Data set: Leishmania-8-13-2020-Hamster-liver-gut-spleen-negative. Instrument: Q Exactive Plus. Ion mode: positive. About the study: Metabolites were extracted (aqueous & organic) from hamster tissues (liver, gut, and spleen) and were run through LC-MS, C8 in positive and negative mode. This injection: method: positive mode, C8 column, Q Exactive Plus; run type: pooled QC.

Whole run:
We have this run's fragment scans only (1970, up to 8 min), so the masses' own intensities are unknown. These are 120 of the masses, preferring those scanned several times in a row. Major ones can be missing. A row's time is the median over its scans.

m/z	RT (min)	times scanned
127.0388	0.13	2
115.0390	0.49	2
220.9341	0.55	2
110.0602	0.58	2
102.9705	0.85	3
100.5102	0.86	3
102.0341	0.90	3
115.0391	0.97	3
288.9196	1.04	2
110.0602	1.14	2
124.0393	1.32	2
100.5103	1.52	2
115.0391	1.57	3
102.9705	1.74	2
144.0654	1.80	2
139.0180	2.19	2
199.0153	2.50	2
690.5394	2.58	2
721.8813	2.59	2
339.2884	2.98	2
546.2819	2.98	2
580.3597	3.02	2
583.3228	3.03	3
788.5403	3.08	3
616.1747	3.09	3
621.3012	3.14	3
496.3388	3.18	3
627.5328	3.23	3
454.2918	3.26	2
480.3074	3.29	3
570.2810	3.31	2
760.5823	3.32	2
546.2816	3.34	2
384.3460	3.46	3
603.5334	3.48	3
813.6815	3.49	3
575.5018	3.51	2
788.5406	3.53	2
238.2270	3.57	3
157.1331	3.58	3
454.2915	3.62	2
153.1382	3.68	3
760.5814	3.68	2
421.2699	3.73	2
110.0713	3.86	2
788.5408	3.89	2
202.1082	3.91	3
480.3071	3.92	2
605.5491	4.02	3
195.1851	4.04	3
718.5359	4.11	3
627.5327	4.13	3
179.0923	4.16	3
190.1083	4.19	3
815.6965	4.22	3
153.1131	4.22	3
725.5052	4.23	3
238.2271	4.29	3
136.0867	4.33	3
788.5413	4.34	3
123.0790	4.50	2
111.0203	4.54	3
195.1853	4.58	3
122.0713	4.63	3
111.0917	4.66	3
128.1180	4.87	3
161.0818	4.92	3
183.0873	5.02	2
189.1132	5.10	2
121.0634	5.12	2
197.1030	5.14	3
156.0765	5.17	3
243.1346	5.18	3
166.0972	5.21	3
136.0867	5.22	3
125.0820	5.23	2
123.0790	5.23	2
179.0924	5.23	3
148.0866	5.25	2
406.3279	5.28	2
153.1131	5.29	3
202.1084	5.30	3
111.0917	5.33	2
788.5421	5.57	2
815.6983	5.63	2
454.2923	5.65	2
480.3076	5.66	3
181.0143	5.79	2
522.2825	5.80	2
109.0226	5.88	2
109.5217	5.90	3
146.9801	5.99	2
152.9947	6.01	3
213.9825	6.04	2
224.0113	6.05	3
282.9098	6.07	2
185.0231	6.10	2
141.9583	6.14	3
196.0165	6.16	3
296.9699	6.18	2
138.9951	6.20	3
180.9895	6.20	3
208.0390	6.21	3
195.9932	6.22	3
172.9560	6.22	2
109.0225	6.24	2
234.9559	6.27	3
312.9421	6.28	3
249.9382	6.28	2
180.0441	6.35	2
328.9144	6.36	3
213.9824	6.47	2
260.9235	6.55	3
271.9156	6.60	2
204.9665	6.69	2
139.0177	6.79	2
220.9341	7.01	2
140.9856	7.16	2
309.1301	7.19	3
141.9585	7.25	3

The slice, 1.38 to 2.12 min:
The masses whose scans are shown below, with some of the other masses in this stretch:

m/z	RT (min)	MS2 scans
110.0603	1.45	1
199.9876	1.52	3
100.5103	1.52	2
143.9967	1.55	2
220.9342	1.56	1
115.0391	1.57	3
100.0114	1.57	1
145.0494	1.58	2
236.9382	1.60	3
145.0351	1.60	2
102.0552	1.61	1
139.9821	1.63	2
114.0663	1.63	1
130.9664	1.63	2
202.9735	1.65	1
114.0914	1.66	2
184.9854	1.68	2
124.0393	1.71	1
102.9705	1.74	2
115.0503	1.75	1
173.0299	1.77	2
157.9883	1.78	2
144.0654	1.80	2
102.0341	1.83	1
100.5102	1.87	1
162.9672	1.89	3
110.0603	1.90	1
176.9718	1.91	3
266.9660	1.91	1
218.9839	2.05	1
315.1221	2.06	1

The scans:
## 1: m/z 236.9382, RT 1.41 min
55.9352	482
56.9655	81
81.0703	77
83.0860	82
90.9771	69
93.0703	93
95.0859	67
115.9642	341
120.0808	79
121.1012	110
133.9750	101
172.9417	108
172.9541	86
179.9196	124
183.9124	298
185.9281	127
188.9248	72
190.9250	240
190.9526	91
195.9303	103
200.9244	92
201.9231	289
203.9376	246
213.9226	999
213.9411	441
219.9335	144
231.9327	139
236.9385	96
Likely inorganic or metal-containing ion.

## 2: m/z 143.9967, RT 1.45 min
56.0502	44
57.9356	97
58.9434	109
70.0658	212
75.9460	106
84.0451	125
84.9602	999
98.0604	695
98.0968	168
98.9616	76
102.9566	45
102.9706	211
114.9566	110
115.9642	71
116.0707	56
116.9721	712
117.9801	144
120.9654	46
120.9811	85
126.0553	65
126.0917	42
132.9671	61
Unassigned.

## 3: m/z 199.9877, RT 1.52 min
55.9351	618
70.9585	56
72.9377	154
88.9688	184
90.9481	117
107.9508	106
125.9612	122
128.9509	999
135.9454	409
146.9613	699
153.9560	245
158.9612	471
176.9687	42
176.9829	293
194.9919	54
Likely inorganic or metal-containing ion.

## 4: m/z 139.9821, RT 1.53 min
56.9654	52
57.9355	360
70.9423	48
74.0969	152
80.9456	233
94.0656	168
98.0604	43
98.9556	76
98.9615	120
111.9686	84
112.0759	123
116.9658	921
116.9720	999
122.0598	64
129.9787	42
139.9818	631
Likely inorganic or metal-containing ion.

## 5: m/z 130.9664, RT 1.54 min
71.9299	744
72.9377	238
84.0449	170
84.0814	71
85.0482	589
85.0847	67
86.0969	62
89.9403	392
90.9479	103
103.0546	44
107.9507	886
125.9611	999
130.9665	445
Likely inorganic or metal-containing ion.

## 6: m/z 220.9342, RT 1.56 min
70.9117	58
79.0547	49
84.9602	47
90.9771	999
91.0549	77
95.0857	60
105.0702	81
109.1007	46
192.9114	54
No confident match or formula.

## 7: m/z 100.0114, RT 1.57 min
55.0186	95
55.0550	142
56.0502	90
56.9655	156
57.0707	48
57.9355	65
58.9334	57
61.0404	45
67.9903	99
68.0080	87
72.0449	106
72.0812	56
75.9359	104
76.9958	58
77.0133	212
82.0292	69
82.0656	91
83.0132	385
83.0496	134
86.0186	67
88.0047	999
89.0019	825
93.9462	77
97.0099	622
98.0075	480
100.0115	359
Not annotated.

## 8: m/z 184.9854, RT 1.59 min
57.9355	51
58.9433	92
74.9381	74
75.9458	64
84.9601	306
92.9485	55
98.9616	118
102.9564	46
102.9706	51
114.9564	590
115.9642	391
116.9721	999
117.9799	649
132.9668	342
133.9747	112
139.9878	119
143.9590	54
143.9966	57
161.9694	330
Likely inorganic or metal-containing ion.

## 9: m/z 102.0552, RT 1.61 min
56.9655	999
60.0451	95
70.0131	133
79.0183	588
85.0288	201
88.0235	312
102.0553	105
Best ion formula, uncertain: C4H8NO2+. Some main peaks are unassigned, so the spectrum may be mixed.

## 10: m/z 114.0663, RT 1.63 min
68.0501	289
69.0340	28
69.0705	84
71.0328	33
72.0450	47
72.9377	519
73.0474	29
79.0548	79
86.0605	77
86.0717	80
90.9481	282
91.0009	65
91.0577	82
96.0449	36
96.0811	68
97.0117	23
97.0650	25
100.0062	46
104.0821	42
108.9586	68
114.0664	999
Best ion formula, uncertain: C4H8N3O+.

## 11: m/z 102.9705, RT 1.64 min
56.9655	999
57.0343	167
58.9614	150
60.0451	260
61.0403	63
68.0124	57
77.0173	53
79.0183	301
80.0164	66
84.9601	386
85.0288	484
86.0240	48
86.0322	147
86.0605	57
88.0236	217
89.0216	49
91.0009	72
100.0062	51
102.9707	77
Losses from the precursor: H2O to 84.9601, CH2O2 to 56.9655.

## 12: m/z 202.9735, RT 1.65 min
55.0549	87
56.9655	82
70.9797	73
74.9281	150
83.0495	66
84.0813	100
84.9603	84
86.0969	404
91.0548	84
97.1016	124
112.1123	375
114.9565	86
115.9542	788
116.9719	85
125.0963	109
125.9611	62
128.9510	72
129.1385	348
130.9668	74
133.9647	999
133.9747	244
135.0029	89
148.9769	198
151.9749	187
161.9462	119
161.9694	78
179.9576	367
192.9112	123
No annotation.

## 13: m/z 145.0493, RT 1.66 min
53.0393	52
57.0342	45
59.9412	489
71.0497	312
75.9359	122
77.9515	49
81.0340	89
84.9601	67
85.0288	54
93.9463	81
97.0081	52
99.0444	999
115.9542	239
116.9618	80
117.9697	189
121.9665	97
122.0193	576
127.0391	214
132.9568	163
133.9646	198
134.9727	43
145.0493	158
The ion is C6H9O4+. Some main peaks are unassigned, so the spectrum may be mixed.

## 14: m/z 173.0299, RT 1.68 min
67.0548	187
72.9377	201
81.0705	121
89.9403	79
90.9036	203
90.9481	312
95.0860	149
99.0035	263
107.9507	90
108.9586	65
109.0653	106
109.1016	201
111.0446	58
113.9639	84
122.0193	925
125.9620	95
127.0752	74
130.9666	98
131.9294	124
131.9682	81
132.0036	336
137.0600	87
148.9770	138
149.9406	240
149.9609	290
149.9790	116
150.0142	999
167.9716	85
Likely inorganic or metal-containing ion. A better scan would help confirm this.

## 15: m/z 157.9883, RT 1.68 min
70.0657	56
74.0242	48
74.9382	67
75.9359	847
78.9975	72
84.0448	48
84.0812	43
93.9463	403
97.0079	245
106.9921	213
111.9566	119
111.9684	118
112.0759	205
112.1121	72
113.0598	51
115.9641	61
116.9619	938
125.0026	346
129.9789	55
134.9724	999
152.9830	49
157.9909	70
Unknown.

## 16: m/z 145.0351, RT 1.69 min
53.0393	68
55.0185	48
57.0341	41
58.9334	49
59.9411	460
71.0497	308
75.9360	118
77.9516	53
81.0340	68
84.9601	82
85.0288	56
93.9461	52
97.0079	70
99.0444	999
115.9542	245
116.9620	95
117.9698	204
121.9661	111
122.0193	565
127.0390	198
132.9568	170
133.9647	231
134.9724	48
No annotation.

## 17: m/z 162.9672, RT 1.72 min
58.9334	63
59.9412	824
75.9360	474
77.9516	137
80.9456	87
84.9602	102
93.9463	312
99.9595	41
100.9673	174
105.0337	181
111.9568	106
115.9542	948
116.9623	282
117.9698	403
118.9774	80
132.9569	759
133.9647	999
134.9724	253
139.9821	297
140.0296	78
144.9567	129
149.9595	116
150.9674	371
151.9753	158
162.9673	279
Likely inorganic or metal-containing ion.

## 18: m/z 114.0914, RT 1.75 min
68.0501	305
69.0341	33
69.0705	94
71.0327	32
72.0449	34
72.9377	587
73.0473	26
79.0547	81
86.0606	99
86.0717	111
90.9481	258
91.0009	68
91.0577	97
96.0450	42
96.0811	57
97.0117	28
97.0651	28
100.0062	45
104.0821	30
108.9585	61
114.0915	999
Ion C6H12NO+, likely [M+H]+ of C6H11NO; structure open.

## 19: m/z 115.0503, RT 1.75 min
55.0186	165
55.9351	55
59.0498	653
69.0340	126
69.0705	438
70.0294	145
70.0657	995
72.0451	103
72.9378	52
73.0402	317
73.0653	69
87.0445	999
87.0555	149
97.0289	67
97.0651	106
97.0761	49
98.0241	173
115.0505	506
Losses from the precursor: NH3 to 98.0241, CO to 87.0555, C2H2O to 73.0402, CH3NO to 70.0294. Low-mass fragments fit 98.0241 C4H4NO2+, 87.0555 C3H7N2O+, 87.0445 C4H7O2+, 73.0402 C2H5N2O+, 72.0451 C3H6NO+, 70.0294 C3H4NO+, 69.0340 C4H5O+, 59.0498 C3H7O+, 55.0186 C3H3O+.

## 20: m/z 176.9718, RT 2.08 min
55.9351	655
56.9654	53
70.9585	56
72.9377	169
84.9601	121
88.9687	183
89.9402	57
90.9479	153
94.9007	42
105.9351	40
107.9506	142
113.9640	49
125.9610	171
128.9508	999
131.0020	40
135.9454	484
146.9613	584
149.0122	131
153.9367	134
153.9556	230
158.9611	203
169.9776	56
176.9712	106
Likely inorganic or metal-containing ion.

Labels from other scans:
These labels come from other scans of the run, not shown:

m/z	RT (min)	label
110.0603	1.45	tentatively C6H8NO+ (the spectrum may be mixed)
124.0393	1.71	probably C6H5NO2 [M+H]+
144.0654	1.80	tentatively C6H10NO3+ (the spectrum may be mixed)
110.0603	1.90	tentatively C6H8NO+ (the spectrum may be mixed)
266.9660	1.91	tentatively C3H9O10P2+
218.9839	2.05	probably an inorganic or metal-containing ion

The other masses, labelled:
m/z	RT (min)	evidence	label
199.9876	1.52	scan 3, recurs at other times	probably an inorganic or metal-containing ion (perhaps background, or a peak's tail)
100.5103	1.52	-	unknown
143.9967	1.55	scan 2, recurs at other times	unknown (perhaps background, or a peak's tail)
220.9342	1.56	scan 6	unknown
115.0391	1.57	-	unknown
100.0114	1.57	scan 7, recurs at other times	unknown (perhaps background, or a peak's tail)
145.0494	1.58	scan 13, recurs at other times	probably C6H9O4+ (the spectrum may be mixed) (perhaps background, or a peak's tail)
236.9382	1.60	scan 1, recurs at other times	probably an inorganic or metal-containing ion (perhaps background, or a peak's tail)
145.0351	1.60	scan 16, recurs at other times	unknown (perhaps background, or a peak's tail)
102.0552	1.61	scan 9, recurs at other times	tentatively C4H8NO2+ (the spectrum may be mixed) (perhaps background, or a peak's tail)
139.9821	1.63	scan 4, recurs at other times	probably an inorganic or metal-containing ion (perhaps background, or a peak's tail)
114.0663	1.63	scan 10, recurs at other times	tentatively C4H8N3O+ (perhaps background, or a peak's tail)
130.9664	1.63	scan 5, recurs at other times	probably an inorganic or metal-containing ion (perhaps background, or a peak's tail)
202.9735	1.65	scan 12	unknown
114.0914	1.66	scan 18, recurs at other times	probably C6H11NO [M+H]+ (perhaps background, or a peak's tail)
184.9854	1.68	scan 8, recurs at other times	probably an inorganic or metal-containing ion (perhaps background, or a peak's tail)
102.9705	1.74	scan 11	unknown
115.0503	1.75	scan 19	unknown
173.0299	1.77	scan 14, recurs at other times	probably an inorganic or metal-containing ion (perhaps background, or a peak's tail)
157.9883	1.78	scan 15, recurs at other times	unknown (perhaps background, or a peak's tail)
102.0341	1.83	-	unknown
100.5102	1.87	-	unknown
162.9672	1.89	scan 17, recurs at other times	probably an inorganic or metal-containing ion (perhaps background, or a peak's tail)
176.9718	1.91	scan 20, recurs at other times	probably an inorganic or metal-containing ion (perhaps background, or a peak's tail)
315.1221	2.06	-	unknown